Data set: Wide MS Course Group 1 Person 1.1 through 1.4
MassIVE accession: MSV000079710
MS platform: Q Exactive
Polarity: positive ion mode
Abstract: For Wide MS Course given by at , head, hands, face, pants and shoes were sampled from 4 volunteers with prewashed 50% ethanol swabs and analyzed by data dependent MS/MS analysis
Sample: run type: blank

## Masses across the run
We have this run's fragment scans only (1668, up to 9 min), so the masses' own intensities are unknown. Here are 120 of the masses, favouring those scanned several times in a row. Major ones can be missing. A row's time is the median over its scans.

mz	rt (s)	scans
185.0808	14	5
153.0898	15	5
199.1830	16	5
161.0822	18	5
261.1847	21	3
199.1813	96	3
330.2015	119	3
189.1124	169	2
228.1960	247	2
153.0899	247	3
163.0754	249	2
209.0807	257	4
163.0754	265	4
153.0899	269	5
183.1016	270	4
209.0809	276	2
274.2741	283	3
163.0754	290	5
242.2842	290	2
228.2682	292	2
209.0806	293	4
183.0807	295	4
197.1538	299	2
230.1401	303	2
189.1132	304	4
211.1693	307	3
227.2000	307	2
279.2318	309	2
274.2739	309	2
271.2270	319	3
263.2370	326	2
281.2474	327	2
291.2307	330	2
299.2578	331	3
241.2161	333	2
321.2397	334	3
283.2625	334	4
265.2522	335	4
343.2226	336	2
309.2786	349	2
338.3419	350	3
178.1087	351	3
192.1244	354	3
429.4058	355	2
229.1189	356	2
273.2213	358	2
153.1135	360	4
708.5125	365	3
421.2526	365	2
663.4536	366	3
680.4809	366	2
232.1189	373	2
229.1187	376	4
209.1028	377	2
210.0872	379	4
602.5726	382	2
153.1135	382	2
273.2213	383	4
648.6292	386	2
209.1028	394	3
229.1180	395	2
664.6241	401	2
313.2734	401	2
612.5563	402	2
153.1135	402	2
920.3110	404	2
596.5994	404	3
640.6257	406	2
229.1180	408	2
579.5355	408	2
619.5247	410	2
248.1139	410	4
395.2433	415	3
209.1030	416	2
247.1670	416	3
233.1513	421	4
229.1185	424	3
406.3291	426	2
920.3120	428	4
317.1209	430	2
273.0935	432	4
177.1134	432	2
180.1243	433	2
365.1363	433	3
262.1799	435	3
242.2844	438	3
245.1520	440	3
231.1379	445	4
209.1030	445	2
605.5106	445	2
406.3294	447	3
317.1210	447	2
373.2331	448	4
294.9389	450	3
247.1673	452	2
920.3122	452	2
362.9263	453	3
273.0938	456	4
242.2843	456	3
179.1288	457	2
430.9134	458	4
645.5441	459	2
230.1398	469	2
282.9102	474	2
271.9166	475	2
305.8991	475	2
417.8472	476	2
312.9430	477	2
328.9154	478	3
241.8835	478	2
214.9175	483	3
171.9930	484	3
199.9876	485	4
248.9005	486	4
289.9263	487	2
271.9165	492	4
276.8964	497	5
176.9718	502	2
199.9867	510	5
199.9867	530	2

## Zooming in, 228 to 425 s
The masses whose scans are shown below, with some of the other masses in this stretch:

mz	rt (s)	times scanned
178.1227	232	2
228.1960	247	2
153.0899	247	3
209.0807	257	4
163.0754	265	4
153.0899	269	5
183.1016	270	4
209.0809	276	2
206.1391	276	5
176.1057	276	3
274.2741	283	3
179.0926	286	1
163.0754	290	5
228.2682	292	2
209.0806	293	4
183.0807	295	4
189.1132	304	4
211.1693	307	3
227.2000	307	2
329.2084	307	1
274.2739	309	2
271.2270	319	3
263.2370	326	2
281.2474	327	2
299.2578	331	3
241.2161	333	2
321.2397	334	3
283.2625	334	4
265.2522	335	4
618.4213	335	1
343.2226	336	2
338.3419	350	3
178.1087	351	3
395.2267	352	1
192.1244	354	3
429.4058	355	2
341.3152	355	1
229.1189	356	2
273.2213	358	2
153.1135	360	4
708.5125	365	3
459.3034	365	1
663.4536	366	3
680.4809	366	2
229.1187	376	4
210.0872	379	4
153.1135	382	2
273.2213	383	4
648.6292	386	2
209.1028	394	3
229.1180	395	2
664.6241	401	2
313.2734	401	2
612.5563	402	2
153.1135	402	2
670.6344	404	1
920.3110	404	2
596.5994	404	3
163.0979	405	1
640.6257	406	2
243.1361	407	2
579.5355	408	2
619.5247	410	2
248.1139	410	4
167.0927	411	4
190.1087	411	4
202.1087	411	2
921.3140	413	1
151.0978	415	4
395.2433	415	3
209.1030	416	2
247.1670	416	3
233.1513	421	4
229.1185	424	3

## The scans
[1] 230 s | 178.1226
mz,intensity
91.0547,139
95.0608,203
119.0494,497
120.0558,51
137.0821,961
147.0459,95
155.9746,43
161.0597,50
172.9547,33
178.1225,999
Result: The ion is C11H16NO+. This scan alone may not settle the call.

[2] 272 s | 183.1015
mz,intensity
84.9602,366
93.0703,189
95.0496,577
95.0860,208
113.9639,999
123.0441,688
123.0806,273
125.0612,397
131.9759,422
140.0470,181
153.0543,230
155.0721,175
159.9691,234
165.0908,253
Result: Likely formula C10H14O3 ([M+H]+, ion C10H15O3+).
Fragment ions:
- 165.0908 C10H13O2+
- 153.0543 C8H9O3+
- 140.0470 C7H8O3+•
- 123.0806 C8H11O+
- 123.0441 C7H7O2+
- 95.0860 C7H11+
- 95.0496 C6H7O+
- 93.0703 C7H9+

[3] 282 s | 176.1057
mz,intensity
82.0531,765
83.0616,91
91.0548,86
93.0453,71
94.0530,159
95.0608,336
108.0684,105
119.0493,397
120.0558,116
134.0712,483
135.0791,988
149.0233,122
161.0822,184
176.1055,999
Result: Fragments with one fitting formula: 134.0712 C7H8N3+, 120.0558 C6H6N3+, 91.0548 C7H7+.

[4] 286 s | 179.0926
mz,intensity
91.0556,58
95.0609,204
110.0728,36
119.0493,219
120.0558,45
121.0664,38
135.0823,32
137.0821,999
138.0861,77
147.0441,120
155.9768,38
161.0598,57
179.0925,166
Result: Best ion formula, uncertain: C8H11N4O+.
Fragment ions:
- 179.0925 C8H11N4O+ precursor
- 147.0441 C7H5N3O+•
- 137.0821 C6H9N4+
- 120.0558 C6H6N3+
- 95.0609 C5H7N2+

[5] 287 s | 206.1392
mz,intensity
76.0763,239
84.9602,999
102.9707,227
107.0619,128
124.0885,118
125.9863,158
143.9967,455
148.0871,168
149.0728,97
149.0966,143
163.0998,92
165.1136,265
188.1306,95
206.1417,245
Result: Best ion formula, uncertain: C9H20NO4+. The call may need more than this one scan. Some main peaks are unassigned, so the spectrum may be mixed.

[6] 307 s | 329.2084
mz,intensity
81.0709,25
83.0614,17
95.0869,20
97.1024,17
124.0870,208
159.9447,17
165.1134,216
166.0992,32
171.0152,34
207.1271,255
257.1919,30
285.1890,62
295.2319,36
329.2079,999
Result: Fragments with one fitting formula: 124.0870 C6H10N3+.

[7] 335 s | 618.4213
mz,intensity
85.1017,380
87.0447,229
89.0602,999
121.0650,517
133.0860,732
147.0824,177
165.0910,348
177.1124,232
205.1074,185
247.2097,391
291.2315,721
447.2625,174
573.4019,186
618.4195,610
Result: Precursor loses CH3NO to 573.4019. Fragments with one fitting formula: 133.0860 C6H13O3+, 121.0650 C8H9O+, 89.0602 C4H9O2+, 87.0447 C4H7O2+, 85.1017 C6H13+. Commonly read as 133.0860 (polyethylene glycol unit), 89.0602 (polyethylene glycol unit), though other structures fit.

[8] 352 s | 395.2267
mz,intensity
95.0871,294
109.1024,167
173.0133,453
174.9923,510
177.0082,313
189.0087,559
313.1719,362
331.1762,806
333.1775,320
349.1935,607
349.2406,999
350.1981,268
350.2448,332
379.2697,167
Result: Probably not a sample metabolite as such: calcium adduct ion, CaC16H39N2O4S+.

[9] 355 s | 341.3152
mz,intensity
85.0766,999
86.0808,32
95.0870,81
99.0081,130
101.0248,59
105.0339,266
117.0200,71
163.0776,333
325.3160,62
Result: Fragments with one fitting formula: 99.0081 C4H3O3+, 85.0766 C4H9N2+.

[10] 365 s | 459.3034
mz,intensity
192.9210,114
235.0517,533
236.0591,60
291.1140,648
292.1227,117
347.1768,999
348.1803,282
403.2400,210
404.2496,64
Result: Best ion formula, uncertain: C28H44O3P+. Another ion of the same compound would help confirm this.

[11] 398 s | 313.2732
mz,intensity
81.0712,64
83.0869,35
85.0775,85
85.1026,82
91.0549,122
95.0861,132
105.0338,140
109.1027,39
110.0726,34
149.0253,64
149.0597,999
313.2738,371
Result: The ion is C19H37O3+.

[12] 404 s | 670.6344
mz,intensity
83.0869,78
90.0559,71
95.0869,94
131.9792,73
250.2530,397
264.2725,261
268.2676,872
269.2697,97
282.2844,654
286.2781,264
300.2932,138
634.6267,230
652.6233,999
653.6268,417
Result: Best ion formula, uncertain: C41H84NO5+. The call may need more than this one scan. Some main peaks are unassigned, so the spectrum may be mixed.

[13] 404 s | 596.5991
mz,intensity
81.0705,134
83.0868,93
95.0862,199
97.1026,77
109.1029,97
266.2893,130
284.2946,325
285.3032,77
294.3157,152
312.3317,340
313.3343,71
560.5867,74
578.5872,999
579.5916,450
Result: A weak lead: Cer 38:0;O2, C38H77NO3, [M+H]+.
Fragment ions:
- 578.5872 C38H76NO2+
- 294.3157 C20H40N+
- 95.0862 C7H11+
- 83.0868 C6H11+
- 81.0705 C6H9+

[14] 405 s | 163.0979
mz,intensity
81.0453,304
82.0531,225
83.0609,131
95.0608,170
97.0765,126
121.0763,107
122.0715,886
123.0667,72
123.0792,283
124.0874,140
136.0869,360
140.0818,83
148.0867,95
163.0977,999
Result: The ion is C8H11N4+.
Fragment ions:
- 163.0977 C8H11N4+ precursor
- 136.0869 C7H10N3+
- 124.0874 C6H10N3+
- 123.0792 C6H9N3+•
- 123.0667 C5H7N4+
- 122.0715 C6H8N3+
- 121.0763 C7H9N2+
- 97.0765 C5H9N2+
- 95.0608 C5H7N2+
- 83.0609 C4H7N2+
- 81.0453 C4H5N2+

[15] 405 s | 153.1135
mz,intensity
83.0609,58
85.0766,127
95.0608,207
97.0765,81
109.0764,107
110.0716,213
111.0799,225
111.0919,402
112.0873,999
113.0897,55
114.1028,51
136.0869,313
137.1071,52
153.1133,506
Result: The ion is C7H13N4+.
Fragment ions:
- 153.1133 C7H13N4+ precursor
- 136.0869 C7H10N3+
- 114.1028 C5H12N3+
- 112.0873 C5H10N3+
- 111.0919 C6H11N2+
- 110.0716 C5H8N3+
- 109.0764 C6H9N2+
- 97.0765 C5H9N2+
- 95.0608 C5H7N2+
- 85.0766 C4H9N2+
- 83.0609 C4H7N2+

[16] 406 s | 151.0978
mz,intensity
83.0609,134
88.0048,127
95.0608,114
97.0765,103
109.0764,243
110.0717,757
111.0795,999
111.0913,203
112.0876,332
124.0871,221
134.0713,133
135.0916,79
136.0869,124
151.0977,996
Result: The ion is C7H11N4+. May be an in-source fragment.
Fragment ions:
- 151.0977 C7H11N4+ precursor
- 134.0713 C7H8N3+
- 124.0871 C6H10N3+
- 112.0876 C5H10N3+
- 111.0913 C6H11N2+
- 110.0717 C5H8N3+
- 109.0764 C6H9N2+
- 97.0765 C5H9N2+
- 95.0608 C5H7N2+
- 83.0609 C4H7N2+

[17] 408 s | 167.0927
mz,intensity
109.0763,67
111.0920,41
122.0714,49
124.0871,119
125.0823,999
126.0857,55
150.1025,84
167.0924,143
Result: Likely formula C7H10N4O ([M+H]+, ion C7H11N4O+). Likely class: Organonitrogen compounds.
Chance of each structure for C7H10N4O [M+H]+:
- CC(=O)Nc1nc(C)nc(C)n1 (in silico) (0.06)
- CC(=O)Nc1nnc(C)c(C)n1 (in silico) (0.05)
- N-[6-(methylamino)pyrimidin-4-yl]acetamide, CNc1cc(NC(C)=O)ncn1 (0.04)
- something else (0.85)
Fragment ions:
- 167.0924 C7H11N4O+ precursor
- 125.0823 C5H9N4+
- 124.0871 C6H10N3+
- 122.0714 C6H8N3+
- 111.0920 C6H11N2+
- 109.0763 C6H9N2+

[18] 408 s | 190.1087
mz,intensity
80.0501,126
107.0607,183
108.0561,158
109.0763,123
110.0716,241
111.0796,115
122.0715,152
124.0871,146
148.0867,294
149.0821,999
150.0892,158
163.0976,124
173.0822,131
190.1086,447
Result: The ion is C9H12N5+.
Fragment ions:
- 190.1086 C9H12N5+ precursor
- 173.0822 C9H9N4+
- 163.0976 C8H11N4+
- 149.0821 C7H9N4+
- 148.0867 C8H10N3+
- 124.0871 C6H10N3+
- 122.0715 C6H8N3+
- 110.0716 C5H8N3+
- 109.0763 C6H9N2+
- 108.0561 C5H6N3+
- 107.0607 C6H7N2+
- 80.0501 C5H6N+

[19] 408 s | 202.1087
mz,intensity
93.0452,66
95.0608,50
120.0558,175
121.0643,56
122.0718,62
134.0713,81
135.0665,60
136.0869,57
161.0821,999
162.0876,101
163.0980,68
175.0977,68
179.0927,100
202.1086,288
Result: The ion is C10H12N5+.
Fragment ions:
- 202.1086 C10H12N5+ precursor
- 175.0977 C9H11N4+
- 163.0980 C8H11N4+
- 161.0821 C8H9N4+
- 136.0869 C7H10N3+
- 135.0665 C6H7N4+
- 134.0713 C7H8N3+
- 122.0718 C6H8N3+
- 120.0558 C6H6N3+
- 95.0608 C5H7N2+
- 93.0452 C5H5N2+

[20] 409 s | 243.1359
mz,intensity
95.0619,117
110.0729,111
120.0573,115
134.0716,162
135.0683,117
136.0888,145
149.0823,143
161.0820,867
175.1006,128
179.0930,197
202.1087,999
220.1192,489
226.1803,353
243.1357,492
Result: The ion is C12H15N6+. Another ion of the same compound would help confirm this.
Fragment ions:
- 243.1357 C12H15N6+ precursor
- 202.1087 C10H12N5+
- 161.0820 C8H9N4+
- 149.0823 C7H9N4+
- 134.0716 C7H8N3+

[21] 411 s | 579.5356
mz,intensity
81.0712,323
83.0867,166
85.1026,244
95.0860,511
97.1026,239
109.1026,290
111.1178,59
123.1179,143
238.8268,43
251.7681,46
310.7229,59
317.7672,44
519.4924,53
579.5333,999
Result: Fragments with one fitting formula: 123.1179 C9H15+, 111.1178 C8H15+, 95.0860 C7H11+.

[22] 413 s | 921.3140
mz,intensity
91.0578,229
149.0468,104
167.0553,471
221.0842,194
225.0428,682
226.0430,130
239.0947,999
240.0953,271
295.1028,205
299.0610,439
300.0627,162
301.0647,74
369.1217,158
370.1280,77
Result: Likely siloxane background ion.

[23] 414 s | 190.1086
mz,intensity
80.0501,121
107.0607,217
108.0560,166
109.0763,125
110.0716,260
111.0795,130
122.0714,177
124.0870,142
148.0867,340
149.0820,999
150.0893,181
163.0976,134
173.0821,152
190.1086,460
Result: The ion is C9H12N5+.
Fragment ions:
- 190.1086 C9H12N5+ precursor
- 173.0821 C9H9N4+
- 163.0976 C8H11N4+
- 149.0820 C7H9N4+
- 148.0867 C8H10N3+
- 124.0870 C6H10N3+
- 122.0714 C6H8N3+
- 110.0716 C5H8N3+
- 109.0763 C6H9N2+
- 108.0560 C5H6N3+
- 107.0607 C6H7N2+
- 80.0501 C5H6N+

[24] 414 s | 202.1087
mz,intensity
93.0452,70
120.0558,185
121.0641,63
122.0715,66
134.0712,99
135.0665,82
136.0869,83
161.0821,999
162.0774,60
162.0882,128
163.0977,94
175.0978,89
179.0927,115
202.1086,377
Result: The ion is C10H12N5+.
Fragment ions:
- 202.1086 C10H12N5+ precursor
- 175.0978 C9H11N4+
- 163.0977 C8H11N4+
- 162.0774 C7H8N5+
- 161.0821 C8H9N4+
- 136.0869 C7H10N3+
- 135.0665 C6H7N4+
- 134.0712 C7H8N3+
- 122.0715 C6H8N3+
- 120.0558 C6H6N3+
- 93.0452 C5H5N2+

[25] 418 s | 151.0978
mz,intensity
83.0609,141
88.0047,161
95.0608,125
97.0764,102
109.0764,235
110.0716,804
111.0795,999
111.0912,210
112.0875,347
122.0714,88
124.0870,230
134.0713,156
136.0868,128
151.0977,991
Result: The ion is C7H11N4+. May be an in-source fragment.
Fragment ions:
- 151.0977 C7H11N4+ precursor
- 134.0713 C7H8N3+
- 124.0870 C6H10N3+
- 122.0714 C6H8N3+
- 112.0875 C5H10N3+
- 111.0912 C6H11N2+
- 110.0716 C5H8N3+
- 109.0764 C6H9N2+
- 97.0764 C5H9N2+
- 95.0608 C5H7N2+
- 83.0609 C4H7N2+

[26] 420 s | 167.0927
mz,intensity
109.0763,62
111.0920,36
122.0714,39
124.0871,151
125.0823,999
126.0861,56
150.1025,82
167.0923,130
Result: Likely formula C7H10N4O ([M+H]+, ion C7H11N4O+). Likely class: Organonitrogen compounds.
Chance of each structure for C7H10N4O [M+H]+:
- CC(=O)Nc1nc(C)nc(C)n1 (in silico) (0.06)
- CC(=O)Nc1nnc(C)c(C)n1 (in silico) (0.05)
- N-[6-(methylamino)pyrimidin-4-yl]acetamide, CNc1cc(NC(C)=O)ncn1 (0.04)
- something else (0.85)
Fragment ions:
- 167.0923 C7H11N4O+ precursor
- 125.0823 C5H9N4+
- 124.0871 C6H10N3+
- 109.0763 C6H9N2+

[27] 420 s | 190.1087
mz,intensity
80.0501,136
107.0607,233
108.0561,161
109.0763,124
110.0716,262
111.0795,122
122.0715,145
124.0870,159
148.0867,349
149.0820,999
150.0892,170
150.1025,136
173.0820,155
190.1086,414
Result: The ion is C9H12N5+.
Fragment ions:
- 190.1086 C9H12N5+ precursor
- 173.0820 C9H9N4+
- 150.1025 C8H12N3+
- 149.0820 C7H9N4+
- 148.0867 C8H10N3+
- 124.0870 C6H10N3+
- 122.0715 C6H8N3+
- 110.0716 C5H8N3+
- 109.0763 C6H9N2+
- 108.0561 C5H6N3+
- 107.0607 C6H7N2+
- 80.0501 C5H6N+

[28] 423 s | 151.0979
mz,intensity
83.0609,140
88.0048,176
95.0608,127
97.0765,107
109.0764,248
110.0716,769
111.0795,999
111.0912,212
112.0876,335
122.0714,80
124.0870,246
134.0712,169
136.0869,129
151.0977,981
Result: The ion is C7H11N4+. May be an in-source fragment.
Fragment ions:
- 151.0977 C7H11N4+ precursor
- 134.0712 C7H8N3+
- 124.0870 C6H10N3+
- 122.0714 C6H8N3+
- 112.0876 C5H10N3+
- 111.0912 C6H11N2+
- 110.0716 C5H8N3+
- 109.0764 C6H9N2+
- 97.0765 C5H9N2+
- 95.0608 C5H7N2+
- 83.0609 C4H7N2+

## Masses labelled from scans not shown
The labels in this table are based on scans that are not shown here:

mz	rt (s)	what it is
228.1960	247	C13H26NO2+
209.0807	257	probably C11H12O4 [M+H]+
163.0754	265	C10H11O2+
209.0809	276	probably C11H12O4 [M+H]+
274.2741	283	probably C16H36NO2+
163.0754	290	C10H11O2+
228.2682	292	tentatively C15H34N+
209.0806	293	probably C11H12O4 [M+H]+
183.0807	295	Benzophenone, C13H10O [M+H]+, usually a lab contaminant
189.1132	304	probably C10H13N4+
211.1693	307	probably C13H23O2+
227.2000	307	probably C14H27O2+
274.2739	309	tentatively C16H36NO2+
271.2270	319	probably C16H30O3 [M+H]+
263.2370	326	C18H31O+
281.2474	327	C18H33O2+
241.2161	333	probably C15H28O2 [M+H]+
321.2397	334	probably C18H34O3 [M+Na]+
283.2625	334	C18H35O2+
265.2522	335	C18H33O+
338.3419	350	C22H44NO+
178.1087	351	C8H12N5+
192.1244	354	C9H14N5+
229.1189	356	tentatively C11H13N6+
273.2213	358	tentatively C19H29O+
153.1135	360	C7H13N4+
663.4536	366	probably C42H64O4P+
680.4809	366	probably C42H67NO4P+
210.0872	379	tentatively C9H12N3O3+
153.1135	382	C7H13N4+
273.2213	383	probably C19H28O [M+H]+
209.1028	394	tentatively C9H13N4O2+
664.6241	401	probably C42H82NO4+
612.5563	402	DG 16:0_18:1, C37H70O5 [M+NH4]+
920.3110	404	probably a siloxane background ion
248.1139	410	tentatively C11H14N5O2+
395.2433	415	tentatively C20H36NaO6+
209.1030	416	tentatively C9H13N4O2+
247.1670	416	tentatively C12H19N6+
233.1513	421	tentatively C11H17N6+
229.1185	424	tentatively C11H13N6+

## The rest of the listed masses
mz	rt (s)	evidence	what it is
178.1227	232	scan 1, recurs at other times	probably C11H16NO+ (perhaps background, or a peak's tail)
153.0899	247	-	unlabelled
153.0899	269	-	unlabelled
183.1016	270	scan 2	probably C10H14O3 [M+H]+
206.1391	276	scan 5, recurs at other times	tentatively C9H20NO4+ (the spectrum may be mixed) (perhaps background, or a peak's tail)
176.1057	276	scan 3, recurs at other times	unlabelled (perhaps background, or a peak's tail)
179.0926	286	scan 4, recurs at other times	tentatively C8H11N4O+ (perhaps background, or a peak's tail)
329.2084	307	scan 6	unlabelled
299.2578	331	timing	probably [M+H]+ of the molecule that gives 321.2397 (C18H34O3)
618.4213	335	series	likely a PEG-type polymer or detergent, in a series with steps of C2H4O
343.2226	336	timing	probably [M+2Na-H]+ of the molecule that gives 321.2397 (C18H34O3)
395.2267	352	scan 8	probably a calcium adduct ion
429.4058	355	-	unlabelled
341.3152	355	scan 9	unlabelled
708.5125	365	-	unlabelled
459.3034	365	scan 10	tentatively C28H44O3P+
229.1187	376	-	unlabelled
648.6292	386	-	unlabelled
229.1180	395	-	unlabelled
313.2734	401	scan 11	probably C19H37O3+
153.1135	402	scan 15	C7H13N4+
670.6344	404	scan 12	tentatively C41H84NO5+ (the spectrum may be mixed)
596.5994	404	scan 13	tentatively Cer 38:0;O2, C38H77NO3 [M+H]+
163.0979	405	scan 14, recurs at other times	C8H11N4+ (perhaps background, or a peak's tail)
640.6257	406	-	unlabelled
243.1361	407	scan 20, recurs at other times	probably C12H15N6+ (perhaps background, or a peak's tail)
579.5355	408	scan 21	unlabelled
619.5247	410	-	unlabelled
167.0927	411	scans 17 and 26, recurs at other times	probably C7H10N4O [M+H]+ (perhaps background, or a peak's tail)
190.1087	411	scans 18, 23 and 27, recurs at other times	C9H12N5+ (perhaps background, or a peak's tail)
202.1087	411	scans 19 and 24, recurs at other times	C10H12N5+ (perhaps background, or a peak's tail)
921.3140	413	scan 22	probably a siloxane background ion
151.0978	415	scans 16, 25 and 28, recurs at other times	C7H11N4+ (perhaps background, or a peak's tail)

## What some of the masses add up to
- At 334 s, 3 masses probably come from one molecule, C18H34O3: 321.2397 [M+Na]+, 299.2578 [M+H]+ and 343.2226 [M+2Na-H]+.